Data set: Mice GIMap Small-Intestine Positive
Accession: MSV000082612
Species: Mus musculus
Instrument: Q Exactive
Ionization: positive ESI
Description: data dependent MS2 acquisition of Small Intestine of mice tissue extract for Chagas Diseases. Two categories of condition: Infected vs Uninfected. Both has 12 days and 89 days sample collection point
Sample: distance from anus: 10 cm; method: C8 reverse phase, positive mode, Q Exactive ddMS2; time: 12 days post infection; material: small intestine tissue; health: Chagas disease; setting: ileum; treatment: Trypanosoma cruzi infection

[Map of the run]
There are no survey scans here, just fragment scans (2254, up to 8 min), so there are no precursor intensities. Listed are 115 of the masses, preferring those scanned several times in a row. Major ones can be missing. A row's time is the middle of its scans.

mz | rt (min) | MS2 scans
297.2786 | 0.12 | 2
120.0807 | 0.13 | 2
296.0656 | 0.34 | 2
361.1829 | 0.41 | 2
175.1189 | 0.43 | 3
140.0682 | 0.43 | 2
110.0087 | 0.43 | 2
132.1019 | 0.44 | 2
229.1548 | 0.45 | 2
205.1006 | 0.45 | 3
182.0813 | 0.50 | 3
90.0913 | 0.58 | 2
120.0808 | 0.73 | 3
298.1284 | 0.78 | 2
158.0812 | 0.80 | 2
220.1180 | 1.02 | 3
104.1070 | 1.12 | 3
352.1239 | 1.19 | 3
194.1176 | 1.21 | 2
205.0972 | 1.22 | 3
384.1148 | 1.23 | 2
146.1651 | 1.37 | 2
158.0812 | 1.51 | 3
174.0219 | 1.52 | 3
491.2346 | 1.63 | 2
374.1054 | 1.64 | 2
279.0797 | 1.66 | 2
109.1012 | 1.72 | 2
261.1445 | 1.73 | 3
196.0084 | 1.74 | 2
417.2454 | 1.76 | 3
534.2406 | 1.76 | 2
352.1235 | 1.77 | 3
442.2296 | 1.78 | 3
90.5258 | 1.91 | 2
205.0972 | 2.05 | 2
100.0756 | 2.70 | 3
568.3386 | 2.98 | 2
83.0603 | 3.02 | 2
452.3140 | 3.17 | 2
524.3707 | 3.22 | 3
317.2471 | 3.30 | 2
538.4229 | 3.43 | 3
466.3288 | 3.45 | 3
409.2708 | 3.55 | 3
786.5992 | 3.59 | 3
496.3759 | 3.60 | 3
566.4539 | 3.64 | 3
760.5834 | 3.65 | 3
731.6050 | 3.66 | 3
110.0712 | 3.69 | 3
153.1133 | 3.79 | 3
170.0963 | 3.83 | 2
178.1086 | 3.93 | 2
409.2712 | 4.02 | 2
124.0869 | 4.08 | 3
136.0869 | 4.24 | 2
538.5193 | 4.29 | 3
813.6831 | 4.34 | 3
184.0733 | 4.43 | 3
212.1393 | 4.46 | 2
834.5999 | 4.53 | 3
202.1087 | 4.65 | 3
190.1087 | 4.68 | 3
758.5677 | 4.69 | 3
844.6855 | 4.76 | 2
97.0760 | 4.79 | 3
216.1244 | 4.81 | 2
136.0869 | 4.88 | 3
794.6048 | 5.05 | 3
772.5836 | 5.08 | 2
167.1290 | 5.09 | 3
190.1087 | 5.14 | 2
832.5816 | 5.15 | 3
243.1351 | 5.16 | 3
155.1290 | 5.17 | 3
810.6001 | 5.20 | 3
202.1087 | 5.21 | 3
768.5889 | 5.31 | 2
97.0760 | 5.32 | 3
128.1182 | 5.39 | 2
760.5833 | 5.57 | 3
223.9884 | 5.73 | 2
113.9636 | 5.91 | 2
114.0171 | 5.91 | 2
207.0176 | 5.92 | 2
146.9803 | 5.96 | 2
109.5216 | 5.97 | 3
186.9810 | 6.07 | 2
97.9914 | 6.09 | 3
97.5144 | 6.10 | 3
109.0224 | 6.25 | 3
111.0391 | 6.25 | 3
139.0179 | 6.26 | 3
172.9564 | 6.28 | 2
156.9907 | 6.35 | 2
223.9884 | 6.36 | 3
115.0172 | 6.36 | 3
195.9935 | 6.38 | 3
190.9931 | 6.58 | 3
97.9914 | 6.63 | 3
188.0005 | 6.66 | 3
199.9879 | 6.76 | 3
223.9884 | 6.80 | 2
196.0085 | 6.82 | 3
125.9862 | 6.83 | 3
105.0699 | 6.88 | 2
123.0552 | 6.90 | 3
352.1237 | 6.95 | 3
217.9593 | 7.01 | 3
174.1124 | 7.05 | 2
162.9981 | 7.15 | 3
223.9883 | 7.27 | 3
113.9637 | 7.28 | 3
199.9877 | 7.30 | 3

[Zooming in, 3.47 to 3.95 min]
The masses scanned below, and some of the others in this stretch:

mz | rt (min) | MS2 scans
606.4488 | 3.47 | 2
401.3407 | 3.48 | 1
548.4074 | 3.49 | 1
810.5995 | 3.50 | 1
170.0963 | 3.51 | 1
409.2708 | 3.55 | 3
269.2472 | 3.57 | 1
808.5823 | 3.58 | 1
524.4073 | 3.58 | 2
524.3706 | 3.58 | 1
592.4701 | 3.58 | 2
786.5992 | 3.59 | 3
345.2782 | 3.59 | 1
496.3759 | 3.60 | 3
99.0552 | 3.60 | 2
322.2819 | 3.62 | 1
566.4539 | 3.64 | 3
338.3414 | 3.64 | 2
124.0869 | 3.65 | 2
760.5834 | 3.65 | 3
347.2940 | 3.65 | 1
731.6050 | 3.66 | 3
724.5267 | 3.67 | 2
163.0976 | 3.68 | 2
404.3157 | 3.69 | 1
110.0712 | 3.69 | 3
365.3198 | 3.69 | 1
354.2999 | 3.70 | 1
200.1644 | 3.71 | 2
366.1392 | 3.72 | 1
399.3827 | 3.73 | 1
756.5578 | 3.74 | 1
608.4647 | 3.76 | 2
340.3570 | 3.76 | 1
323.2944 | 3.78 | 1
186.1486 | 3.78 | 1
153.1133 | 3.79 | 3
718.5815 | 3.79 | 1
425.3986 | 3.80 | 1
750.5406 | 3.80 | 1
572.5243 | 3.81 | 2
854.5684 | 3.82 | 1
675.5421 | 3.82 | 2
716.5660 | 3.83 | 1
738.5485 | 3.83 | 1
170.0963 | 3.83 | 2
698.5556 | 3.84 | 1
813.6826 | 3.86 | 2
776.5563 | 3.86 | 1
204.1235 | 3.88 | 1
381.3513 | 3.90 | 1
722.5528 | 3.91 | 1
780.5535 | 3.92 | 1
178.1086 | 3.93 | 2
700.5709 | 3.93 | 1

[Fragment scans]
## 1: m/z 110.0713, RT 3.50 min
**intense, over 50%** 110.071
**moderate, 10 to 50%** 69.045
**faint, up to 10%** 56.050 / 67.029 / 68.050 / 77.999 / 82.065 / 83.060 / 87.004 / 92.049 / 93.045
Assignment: The ion is C5H8N3+. (p = 1.00).
Assigned peaks:
56.050: C3H6N+ loss of C2H2N2
67.029: C3H3N2+ loss of C2H5N
68.050: C4H6N+ loss of CH2N2
69.045: C3H5N2+ loss of C2H3N
83.060: C4H7N2+ loss of HCN
93.045: C5H5N2+ loss of NH3
110.071: C5H8N3+ (precursor)

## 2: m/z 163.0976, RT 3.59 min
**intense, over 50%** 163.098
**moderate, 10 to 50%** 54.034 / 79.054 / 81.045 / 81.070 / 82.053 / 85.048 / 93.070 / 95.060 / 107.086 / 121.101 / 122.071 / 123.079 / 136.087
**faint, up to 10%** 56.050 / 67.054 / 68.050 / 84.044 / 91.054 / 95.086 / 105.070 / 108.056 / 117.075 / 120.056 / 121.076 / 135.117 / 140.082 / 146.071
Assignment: The ion is C8H11N4+. (p = 1.00).
Assigned peaks:
54.034: C3H4N+
56.050: C3H6N+
67.054: C5H7+ loss of C3H4N4
68.050: C4H6N+ loss of C4H5N3
79.054: C6H7+ loss of C2H4N4
81.045: C4H5N2+ loss of C4H6N2
81.070: C6H9+ loss of C2H2N4
95.060: C5H7N2+ loss of C3H4N2
108.056: C5H6N3+ loss of C3H5N
120.056: C6H6N3+ loss of C2H5N
121.076: C7H9N2+ loss of CH2N2
122.071: C6H8N3+ loss of C2H3N
123.079: C6H9N3+•
136.087: C7H10N3+ loss of HCN
146.071: C8H8N3+ loss of NH3
163.098: C8H11N4+ (precursor)

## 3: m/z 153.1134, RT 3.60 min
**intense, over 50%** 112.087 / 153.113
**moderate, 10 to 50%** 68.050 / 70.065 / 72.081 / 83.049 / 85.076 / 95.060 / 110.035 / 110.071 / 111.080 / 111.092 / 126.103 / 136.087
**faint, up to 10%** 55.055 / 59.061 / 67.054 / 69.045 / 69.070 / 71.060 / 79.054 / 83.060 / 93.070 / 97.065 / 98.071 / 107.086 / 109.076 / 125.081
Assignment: The ion is C7H13N4+. (p = 1.00).
Assigned peaks:
55.055: C4H7+ loss of C3H6N4
59.061: C2H7N2+ loss of C5H6N2
67.054: C5H7+ loss of C2H6N4
68.050: C4H6N+ loss of C3H7N3
69.045: C3H5N2+ loss of C4H8N2
69.070: C5H9+ loss of C2H4N4
70.065: C4H8N+ loss of C3H5N3
71.060: C3H7N2+ loss of C4H6N2
72.081: C4H10N+ loss of C3H3N3
83.060: C4H7N2+ loss of C3H6N2
85.076: C4H9N2+ loss of C3H4N2
95.060: C5H7N2+ loss of C2H6N2
109.076: C6H9N2+ loss of CH4N2
110.071: C5H8N3+ loss of C2H5N
111.092: C6H11N2+ loss of CH2N2
112.087: C5H10N3+ loss of C2H3N
126.103: C6H12N3+ loss of HCN
136.087: C7H10N3+ loss of NH3
153.113: C7H13N4+ (precursor)

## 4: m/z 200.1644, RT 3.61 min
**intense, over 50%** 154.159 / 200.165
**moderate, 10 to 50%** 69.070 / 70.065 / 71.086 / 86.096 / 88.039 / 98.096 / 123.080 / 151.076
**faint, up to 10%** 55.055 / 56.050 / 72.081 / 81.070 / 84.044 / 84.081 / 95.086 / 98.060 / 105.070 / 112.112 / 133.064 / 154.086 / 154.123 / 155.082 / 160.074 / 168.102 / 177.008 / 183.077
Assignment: The ion is C11H22NO2+. (p = 0.99).
Assigned peaks:
55.055: C4H7+
56.050: C3H6N+
69.070: C5H9+
70.065: C4H8N+
71.086: C5H11+
72.081: C4H10N+
81.070: C6H9+
84.044: C4H6NO+
84.081: C5H10N+
86.096: C5H12N+
88.039: C3H6NO2+
95.086: C7H11+
98.060: C5H8NO+
98.096: C6H12N+
105.070: C8H9+
112.112: C7H14N+ loss of C4H8O2
123.080: C8H11O+
154.123: C9H16NO+ loss of C2H6O
154.159: C10H20N+ loss of CH2O2
200.165: C11H22NO2+ (precursor)

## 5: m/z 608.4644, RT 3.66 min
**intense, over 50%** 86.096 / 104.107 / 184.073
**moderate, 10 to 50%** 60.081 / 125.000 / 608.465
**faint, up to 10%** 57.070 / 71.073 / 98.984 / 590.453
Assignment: Lipid: LPC 24:0 (C32H66NO7P, [M+H]+). Branching and the place of the chain on the backbone are not determined.
Assigned peaks:
60.081: C3H10N+
86.096: C5H12N+
98.984: H4O4P+
104.107: C5H14NO+
125.000: C2H6O4P+
184.073: C5H15NO4P+
590.453: C32H65NO6P+ loss of H2O
608.465: C32H67NO7P+ (precursor)

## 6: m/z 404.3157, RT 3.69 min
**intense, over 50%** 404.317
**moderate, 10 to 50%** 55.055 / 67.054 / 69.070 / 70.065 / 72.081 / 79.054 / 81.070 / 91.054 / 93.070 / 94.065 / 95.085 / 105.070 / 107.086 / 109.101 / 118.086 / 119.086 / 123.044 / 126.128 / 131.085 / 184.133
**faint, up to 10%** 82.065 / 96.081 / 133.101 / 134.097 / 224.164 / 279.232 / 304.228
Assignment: The ion is C25H42NO3+. (p = 0.99).
Assigned peaks:
55.055: C4H7+
67.054: C5H7+
69.070: C5H9+
70.065: C4H8N+
72.081: C4H10N+
79.054: C6H7+
81.070: C6H9+
82.065: C5H8N+
91.054: C7H7+
93.070: C7H9+
94.065: C6H8N+
95.085: C7H11+
96.081: C6H10N+
105.070: C8H9+
107.086: C8H11+
109.101: C8H13+
118.086: C5H12NO2+
119.086: C9H11+
123.044: C7H7O2+
126.128: C8H16N+
131.085: C10H11+
133.101: C10H13+
134.097: C9H12N+
184.133: C10H18NO2+
224.164: C13H22NO2+
279.232: C18H31O2+
304.228: C19H30NO2+
404.317: C25H42NO3+ (precursor)

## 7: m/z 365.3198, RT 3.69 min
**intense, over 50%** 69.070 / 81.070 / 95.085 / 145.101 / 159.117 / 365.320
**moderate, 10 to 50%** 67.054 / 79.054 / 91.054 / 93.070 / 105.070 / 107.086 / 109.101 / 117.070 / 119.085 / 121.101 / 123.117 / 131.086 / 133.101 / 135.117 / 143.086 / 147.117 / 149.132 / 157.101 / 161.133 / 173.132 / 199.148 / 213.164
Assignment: The ion is C27H41+. (p = 0.99). Class: Steroids and steroid derivatives.
Chance of each structure for C27H44O2 [M+H-2H2O]+:
CC(C)=CCCC(C)C1CCC2C3C(O)C=C4CC(O)CCC4(C)C3CCC12C, p=0.09
cholesta-5,7-dien-3beta,25-diol, CC(CCCC(C)(C)O)C1CCC2C3=CC=C4CC(O)CCC4(C)C3CCC21C, p=0.04
other, p=0.87
Assigned peaks:
67.054: C5H7+
69.070: C5H9+
79.054: C6H7+
81.070: C6H9+
91.054: C7H7+
93.070: C7H9+
95.085: C7H11+
105.070: C8H9+
107.086: C8H11+
109.101: C8H13+
117.070: C9H9+
119.085: C9H11+
121.101: C9H13+
123.117: C9H15+
131.086: C10H11+
133.101: C10H13+
135.117: C10H15+
143.086: C11H11+
145.101: C11H13+
147.117: C11H15+
149.132: C11H17+
157.101: C12H13+
159.117: C12H15+
161.133: C12H17+
173.132: C13H17+
199.148: C15H19+
213.164: C16H21+
365.320: C27H41+ (precursor)

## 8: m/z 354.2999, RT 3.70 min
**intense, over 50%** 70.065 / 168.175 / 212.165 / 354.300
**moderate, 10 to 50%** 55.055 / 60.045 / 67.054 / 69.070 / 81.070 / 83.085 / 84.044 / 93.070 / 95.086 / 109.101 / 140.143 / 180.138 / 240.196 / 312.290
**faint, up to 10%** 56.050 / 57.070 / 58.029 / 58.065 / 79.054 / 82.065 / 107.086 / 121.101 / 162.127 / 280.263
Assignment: The ion is C21H40NO3+. (p = 0.97).
Assigned peaks:
55.055: C4H7+
56.050: C3H6N+
57.070: C4H9+
58.029: C2H4NO+
58.065: C3H8N+
60.045: C2H6NO+
67.054: C5H7+
69.070: C5H9+
70.065: C4H8N+
79.054: C6H7+
81.070: C6H9+
82.065: C5H8N+
83.085: C6H11+
84.044: C4H6NO+
93.070: C7H9+
95.086: C7H11+
107.086: C8H11+
109.101: C8H13+
121.101: C9H13+
140.143: C9H18N+
162.127: C11H16N+
168.175: C11H22N+
180.138: C11H18NO+
212.165: C12H22NO2+
240.196: C14H26NO2+
280.263: C18H34NO+ loss of C3H6O2
312.290: C19H38NO2+ loss of C2H2O
354.300: C21H40NO3+ (precursor)

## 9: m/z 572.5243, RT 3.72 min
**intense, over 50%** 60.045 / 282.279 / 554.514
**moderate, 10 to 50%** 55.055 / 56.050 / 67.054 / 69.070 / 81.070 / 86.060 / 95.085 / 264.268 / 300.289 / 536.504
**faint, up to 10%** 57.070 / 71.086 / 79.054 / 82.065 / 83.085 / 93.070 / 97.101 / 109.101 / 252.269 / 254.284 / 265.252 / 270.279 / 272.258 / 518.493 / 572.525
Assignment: Likely formula C34H69NO5 ([M+H]+, ion C34H70NO5+). (p = 0.97).
Assigned peaks:
55.055: C4H7+
56.050: C3H6N+
57.070: C4H9+
60.045: C2H6NO+
67.054: C5H7+
69.070: C5H9+
71.086: C5H11+
79.054: C6H7+
81.070: C6H9+
82.065: C5H8N+
83.085: C6H11+
86.060: C4H8NO+
93.070: C7H9+
95.085: C7H11+
97.101: C7H13+
109.101: C8H13+
252.269: C17H34N+
254.284: C17H36N+
264.268: C18H34N+
265.252: C18H33O+
270.279: C17H36NO+
272.258: C16H34NO2+
282.279: C18H36NO+
300.289: C18H38NO2+
518.493: C34H64NO2+ loss of 3 H2O
536.504: C34H66NO3+ loss of 2 H2O
554.514: C34H68NO4+ loss of H2O
572.525: C34H70NO5+ (precursor)

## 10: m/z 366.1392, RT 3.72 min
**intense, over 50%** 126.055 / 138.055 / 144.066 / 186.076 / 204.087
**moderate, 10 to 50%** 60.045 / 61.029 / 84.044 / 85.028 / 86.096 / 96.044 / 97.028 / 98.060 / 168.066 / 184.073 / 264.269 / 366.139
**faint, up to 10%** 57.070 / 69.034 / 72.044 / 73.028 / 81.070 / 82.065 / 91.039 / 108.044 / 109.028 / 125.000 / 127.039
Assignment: Neutral losses: C6H10O5 to 204.087, C6H12O6 to 186.076. Low-mass fragments fit 168.066 C8H10NO3+, 144.066 C6H10NO3+, 138.055 C7H8NO2+, 127.039 C6H7O3+, 126.055 C6H8NO2+, 109.028 C6H5O2+, 108.044 C6H6NO+, 98.060 C5H8NO+, 97.028 C5H5O2+, 96.044 C5H6NO+, 91.039 C3H7O3+, 86.096 C5H12N+, 85.028 C4H5O2+, 84.044 C4H6NO+, 82.065 C5H8N+, 81.070 C6H9+, 73.028 C3H5O2+, 72.044 C3H6NO+, 69.034 C4H5O+, 61.029 C2H5O2+, 60.045 C2H6NO+, 57.070 C4H9+. Commonly read as 84.044 (glutamate or glutamine fragment), though other structures fit. No formula scored well. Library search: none.

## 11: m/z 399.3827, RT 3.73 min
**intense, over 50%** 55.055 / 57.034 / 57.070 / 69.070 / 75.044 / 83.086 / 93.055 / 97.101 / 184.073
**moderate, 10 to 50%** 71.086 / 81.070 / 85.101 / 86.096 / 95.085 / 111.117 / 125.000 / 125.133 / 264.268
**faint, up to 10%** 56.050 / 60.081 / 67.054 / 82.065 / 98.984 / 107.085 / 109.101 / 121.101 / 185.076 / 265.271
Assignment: Low-mass fragments fit 125.133 C9H17+, 111.117 C8H15+, 109.101 C8H13+, 97.101 C7H13+, 95.085 C7H11+, 93.055 C3H9O3+, 86.096 C5H12N+, 85.101 C6H13+, 83.086 C6H11+, 82.065 C5H8N+, 81.070 C6H9+, 75.044 C3H7O2+, 71.086 C5H11+, 69.070 C5H9+, 67.054 C5H7+, 57.070 C4H9+, 57.034 C3H5O+, 56.050 C3H6N+, 55.055 C4H7+. No formula scored well. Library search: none.

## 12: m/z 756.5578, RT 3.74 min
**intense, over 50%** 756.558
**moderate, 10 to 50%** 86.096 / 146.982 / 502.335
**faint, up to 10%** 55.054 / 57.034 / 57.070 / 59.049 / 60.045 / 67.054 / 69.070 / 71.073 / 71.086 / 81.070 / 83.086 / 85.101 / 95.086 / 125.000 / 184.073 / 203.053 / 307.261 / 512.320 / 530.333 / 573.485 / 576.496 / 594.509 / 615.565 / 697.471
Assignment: Low-mass fragments fit 95.086 C7H11+, 86.096 C5H12N+, 85.101 C6H13+, 83.086 C6H11+, 81.070 C6H9+, 71.086 C5H11+, 69.070 C5H9+, 67.054 C5H7+, 60.045 C2H6NO+, 59.049 C3H7O+, 57.070 C4H9+, 57.034 C3H5O+, 55.054 C4H7+. No formula scored well. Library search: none.

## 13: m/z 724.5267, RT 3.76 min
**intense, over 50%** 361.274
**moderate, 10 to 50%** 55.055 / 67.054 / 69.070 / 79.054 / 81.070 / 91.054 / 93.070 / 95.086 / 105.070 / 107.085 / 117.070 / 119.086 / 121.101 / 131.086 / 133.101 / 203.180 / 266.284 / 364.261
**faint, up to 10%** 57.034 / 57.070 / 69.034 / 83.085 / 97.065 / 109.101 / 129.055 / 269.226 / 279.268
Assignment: The ion is C41H75NO7P+. (p = 1.00).
Assigned peaks:
55.055: C4H7+
57.034: C3H5O+
57.070: C4H9+
67.054: C5H7+
69.034: C4H5O+
69.070: C5H9+
79.054: C6H7+
81.070: C6H9+
83.085: C6H11+
91.054: C7H7+
93.070: C7H9+
95.086: C7H11+
97.065: C6H9O+
105.070: C8H9+
107.085: C8H11+
109.101: C8H13+
117.070: C9H9+
119.086: C9H11+
121.101: C9H13+
129.055: C6H9O3+
131.086: C10H11+
133.101: C10H13+
203.180: C15H23+
266.284: C18H36N+
269.226: C20H29+
279.268: C19H35O+
361.274: C23H37O3+
364.261: C18H39NO4P+

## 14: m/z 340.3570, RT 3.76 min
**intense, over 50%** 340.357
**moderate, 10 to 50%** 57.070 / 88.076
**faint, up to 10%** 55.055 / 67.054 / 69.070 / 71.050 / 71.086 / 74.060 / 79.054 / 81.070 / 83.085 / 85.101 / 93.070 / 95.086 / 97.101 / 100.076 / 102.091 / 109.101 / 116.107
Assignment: [M+H]+ of C22H45NO; a weak lead is Docosanamide, CCCCCCCCCCCCCCCCCCCCCC(N)=O or something close to it. (p = 0.65).
Assigned peaks:
55.055: C4H7+
57.070: C4H9+
67.054: C5H7+
69.070: C5H9+
71.050: C4H7O+
71.086: C5H11+
74.060: C3H8NO+
79.054: C6H7+
81.070: C6H9+
83.085: C6H11+
85.101: C6H13+
88.076: C4H10NO+
95.086: C7H11+
97.101: C7H13+
100.076: C5H10NO+
102.091: C5H12NO+
116.107: C6H14NO+
340.357: C22H46NO+ (precursor)

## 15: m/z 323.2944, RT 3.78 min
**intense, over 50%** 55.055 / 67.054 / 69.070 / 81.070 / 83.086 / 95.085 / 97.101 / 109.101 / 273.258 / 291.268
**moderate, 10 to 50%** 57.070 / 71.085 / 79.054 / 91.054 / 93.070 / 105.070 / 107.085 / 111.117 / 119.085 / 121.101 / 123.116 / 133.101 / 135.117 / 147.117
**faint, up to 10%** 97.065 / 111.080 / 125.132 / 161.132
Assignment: A weak lead: FA 20:1;O methyl ester, C21H40O3, [M+H-H2O]+. (p = 0.51).
Assigned peaks:
55.055: C4H7+
57.070: C4H9+
67.054: C5H7+
69.070: C5H9+
71.085: C5H11+
79.054: C6H7+
81.070: C6H9+
83.086: C6H11+
91.054: C7H7+
93.070: C7H9+
95.085: C7H11+
97.065: C6H9O+
97.101: C7H13+
105.070: C8H9+
107.085: C8H11+
109.101: C8H13+
111.080: C7H11O+
111.117: C8H15+
119.085: C9H11+
121.101: C9H13+
123.116: C9H15+
125.132: C9H17+
133.101: C10H13+
135.117: C10H15+
147.117: C11H15+
161.132: C12H17+
273.258: C20H33+
291.268: C20H35O+ loss of CH4O

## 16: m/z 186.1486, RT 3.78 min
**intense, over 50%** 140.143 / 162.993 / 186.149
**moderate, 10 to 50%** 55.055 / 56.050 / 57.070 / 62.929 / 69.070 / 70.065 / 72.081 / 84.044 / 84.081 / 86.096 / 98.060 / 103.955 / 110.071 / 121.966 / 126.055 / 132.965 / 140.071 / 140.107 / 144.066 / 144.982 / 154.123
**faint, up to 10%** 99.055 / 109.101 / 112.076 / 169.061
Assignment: The ion is C10H20NO2+. (p = 1.00).
Assigned peaks:
55.055: C4H7+
56.050: C3H6N+
57.070: C4H9+
69.070: C5H9+
70.065: C4H8N+
72.081: C4H10N+
84.044: C4H6NO+
84.081: C5H10N+
86.096: C5H12N+
98.060: C5H8NO+ loss of C5H12O
109.101: C8H13+ loss of C2H7NO2
112.076: C6H10NO+ loss of C4H10O
140.107: C8H14NO+ loss of C2H6O
140.143: C9H18N+ loss of CH2O2
154.123: C9H16NO+ loss of CH4O
186.149: C10H20NO2+ (precursor)

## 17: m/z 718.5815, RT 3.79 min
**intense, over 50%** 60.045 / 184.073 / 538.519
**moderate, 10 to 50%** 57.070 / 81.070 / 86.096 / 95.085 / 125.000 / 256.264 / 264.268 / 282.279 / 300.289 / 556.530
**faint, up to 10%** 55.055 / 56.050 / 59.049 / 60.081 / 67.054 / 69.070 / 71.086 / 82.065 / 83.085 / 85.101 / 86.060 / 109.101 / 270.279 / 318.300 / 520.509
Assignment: Neutral losses: C6H10O5 to 556.530, C6H12O6 to 538.519. Low-mass fragments fit 109.101 C8H13+, 95.085 C7H11+, 86.096 C5H12N+, 83.085 C6H11+, 82.065 C5H8N+, 81.070 C6H9+, 71.086 C5H11+, 69.070 C5H9+, 67.054 C5H7+, 60.081 C3H10N+, 60.045 C2H6NO+, 59.049 C3H7O+, 57.070 C4H9+, 56.050 C3H6N+, 55.055 C4H7+. No formula scored well. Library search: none.

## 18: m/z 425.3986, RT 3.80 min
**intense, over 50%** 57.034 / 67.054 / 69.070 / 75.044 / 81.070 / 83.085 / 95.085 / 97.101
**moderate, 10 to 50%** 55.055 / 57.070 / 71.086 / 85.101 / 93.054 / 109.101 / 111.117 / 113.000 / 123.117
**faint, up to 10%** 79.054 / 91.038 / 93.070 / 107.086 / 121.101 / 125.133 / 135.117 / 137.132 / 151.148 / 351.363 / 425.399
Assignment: Likely formula C27H52O3 ([M+H]+, ion C27H53O3+). (p = 0.78).
Assigned peaks:
55.055: C4H7+
57.034: C3H5O+
57.070: C4H9+
67.054: C5H7+
69.070: C5H9+
71.086: C5H11+
75.044: C3H7O2+
79.054: C6H7+
81.070: C6H9+
83.085: C6H11+
85.101: C6H13+
91.038: C3H7O3+
93.054: C3H9O3+
93.070: C7H9+
95.085: C7H11+
97.101: C7H13+
107.086: C8H11+
109.101: C8H13+
111.117: C8H15+
121.101: C9H13+
123.117: C9H15+
125.133: C9H17+
135.117: C10H15+
137.132: C10H17+
151.148: C11H19+
351.363: C24H47O+ loss of C3H6O2
425.399: C27H53O3+ (precursor)

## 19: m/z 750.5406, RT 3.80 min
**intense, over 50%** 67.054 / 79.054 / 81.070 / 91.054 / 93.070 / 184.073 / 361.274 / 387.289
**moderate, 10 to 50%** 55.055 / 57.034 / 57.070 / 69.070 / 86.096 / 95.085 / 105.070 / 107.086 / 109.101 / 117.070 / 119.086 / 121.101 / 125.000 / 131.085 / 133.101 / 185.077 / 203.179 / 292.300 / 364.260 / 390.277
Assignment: The ion is C43H77NO7P+. (p = 0.96).
Assigned peaks:
55.055: C4H7+
57.034: C3H5O+
57.070: C4H9+
67.054: C5H7+
69.070: C5H9+
79.054: C6H7+
81.070: C6H9+
86.096: C5H12N+
91.054: C7H7+
93.070: C7H9+
95.085: C7H11+
105.070: C8H9+
107.086: C8H11+
109.101: C8H13+
117.070: C9H9+
119.086: C9H11+
121.101: C9H13+
125.000: C2H6O4P+
131.085: C10H11+
133.101: C10H13+
184.073: C5H15NO4P+
203.179: C15H23+
292.300: C20H38N+
361.274: C23H37O3+
364.260: C18H39NO4P+
387.289: C25H39O3+
390.277: C20H41NO4P+

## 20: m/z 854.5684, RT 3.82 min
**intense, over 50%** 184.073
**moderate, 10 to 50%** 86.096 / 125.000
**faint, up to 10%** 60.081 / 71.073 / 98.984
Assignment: [M+H]+ of PC 42:10, C50H80NO8P (rule-based lipid annotation). Only the total of carbons and double bonds is known.
Assigned peaks:
60.081: C3H10N+
86.096: C5H12N+
125.000: C2H6O4P+
184.073: C5H15NO4P+

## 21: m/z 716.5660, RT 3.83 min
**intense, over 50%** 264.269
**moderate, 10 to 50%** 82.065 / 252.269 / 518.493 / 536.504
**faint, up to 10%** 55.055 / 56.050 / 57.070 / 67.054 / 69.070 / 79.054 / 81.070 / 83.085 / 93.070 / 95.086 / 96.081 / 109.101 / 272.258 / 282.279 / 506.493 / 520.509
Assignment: Probably HexCer 34:1;O3, C40H77NO9, as [M+H]+. (p = 0.71).
Assigned peaks:
55.055: C4H7+
56.050: C3H6N+
67.054: C5H7+
79.054: C6H7+
81.070: C6H9+
82.065: C5H8N+
93.070: C7H9+
95.086: C7H11+
96.081: C6H10N+
252.269: C17H34N+
264.269: C18H34N+
282.279: C18H36NO+
506.493: C33H64NO2+
518.493: C34H64NO2+
536.504: C34H66NO3+

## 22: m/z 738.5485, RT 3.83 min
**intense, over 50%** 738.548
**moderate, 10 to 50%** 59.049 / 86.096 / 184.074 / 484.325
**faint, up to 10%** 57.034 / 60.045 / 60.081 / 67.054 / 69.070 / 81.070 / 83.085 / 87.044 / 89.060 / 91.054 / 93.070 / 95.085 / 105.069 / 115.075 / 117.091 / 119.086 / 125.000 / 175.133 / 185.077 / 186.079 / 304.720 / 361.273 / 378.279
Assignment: Comes out with scan 21, and together they fit one molecule, C40H77NO9, as [M+H]+ there and [M+Na]+ here. Without that clue: Low-mass fragments fit 117.091 C6H13O2+, 115.075 C6H11O2+, 91.054 C7H7+, 89.060 C4H9O2+, 86.096 C5H12N+, 81.070 C6H9+, 67.054 C5H7+, 59.049 C3H7O+, 57.034 C3H5O+. Formula candidates: C40H77NNaO9+, score 0.29. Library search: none.

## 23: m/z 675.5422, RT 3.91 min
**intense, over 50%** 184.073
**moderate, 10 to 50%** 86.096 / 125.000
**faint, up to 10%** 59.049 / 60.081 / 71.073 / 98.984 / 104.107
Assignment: sphingomyelin; SM 32:1;O2; C37H75N2O6P; [M+H]+.
Assigned peaks:
60.081: C3H10N+
86.096: C5H12N+
125.000: C2H6O4P+
184.073: C5H15NO4P+

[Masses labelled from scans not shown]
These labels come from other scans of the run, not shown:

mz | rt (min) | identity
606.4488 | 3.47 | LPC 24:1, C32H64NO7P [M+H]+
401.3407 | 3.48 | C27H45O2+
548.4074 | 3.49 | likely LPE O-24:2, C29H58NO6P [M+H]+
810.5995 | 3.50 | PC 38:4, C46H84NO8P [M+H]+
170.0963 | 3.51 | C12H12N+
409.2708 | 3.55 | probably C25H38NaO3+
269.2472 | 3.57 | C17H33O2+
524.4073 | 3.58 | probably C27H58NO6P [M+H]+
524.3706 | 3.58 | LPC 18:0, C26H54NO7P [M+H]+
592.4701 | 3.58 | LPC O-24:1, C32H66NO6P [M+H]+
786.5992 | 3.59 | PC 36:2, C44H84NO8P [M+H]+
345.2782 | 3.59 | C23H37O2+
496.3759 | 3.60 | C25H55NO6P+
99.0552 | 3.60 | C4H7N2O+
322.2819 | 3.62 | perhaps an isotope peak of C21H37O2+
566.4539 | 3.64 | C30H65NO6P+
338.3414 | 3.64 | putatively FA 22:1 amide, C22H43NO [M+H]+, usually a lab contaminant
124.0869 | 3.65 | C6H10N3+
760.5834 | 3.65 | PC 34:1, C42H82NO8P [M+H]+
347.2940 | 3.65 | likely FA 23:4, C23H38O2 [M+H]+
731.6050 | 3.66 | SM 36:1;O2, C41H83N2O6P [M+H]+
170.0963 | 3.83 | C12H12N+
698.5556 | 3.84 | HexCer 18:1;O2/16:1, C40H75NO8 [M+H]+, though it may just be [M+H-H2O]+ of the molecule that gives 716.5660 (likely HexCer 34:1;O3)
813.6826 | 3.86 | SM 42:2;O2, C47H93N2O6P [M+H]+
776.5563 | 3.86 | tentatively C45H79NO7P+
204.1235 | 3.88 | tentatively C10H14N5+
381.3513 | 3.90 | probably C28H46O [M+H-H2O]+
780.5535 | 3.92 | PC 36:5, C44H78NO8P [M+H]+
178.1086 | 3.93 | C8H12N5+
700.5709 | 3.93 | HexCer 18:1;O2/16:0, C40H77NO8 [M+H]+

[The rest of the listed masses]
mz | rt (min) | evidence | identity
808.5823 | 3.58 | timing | probably [M+Na]+ of the molecule that gives 786.5992 (PC 36:2)
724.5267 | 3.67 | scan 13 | C41H75NO7P+
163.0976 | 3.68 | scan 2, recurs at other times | C8H11N4+ (perhaps background, or a peak's tail)
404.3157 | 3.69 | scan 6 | C25H42NO3+
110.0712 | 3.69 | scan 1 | C5H8N3+
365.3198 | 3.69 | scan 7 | C27H41+
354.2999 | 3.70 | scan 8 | C21H40NO3+
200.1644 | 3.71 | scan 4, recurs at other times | C11H22NO2+ (perhaps background, or a peak's tail)
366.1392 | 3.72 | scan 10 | unknown
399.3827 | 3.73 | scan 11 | unknown
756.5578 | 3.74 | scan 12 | unknown
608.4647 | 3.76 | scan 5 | LPC 24:0, C32H66NO7P [M+H]+
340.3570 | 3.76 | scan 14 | tentatively Docosanamide or an isomer, C22H45NO [M+H]+, usually a lab contaminant
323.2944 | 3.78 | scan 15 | tentatively FA 20:1;O methyl ester, C21H40O3 [M+H-H2O]+
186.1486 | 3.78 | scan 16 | C10H20NO2+
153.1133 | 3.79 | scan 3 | C7H13N4+
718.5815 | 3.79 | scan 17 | unknown
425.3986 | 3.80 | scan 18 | probably C27H52O3 [M+H]+
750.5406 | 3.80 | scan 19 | C43H77NO7P+
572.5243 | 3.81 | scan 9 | probably C34H69NO5 [M+H]+
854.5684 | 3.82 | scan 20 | PC 42:10, C50H80NO8P [M+H]+
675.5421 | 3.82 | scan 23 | SM 32:1;O2, C37H75N2O6P [M+H]+
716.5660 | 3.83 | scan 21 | likely HexCer 34:1;O3, C40H77NO9 [M+H]+
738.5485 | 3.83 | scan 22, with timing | probably [M+Na]+ of the molecule that gives 716.5660 (likely HexCer 34:1;O3)
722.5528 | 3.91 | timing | probably [M+Na]+ of the molecule that gives 700.5709 (HexCer 18:1;O2/16:0)

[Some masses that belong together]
- At 3.59 min, 2 masses probably come from one molecule, PC 36:2 (C44H84NO8P): 786.5992 [M+H]+ and 808.5823 [M+Na]+.
- At 3.83 min, 2 masses probably come from one molecule, likely HexCer 34:1;O3 (C40H77NO9): 716.5660 [M+H]+ and 738.5485 [M+Na]+.
- At 3.93 min, 2 masses probably come from one molecule, HexCer 18:1;O2/16:0 (C40H77NO8): 700.5709 [M+H]+ and 722.5528 [M+Na]+.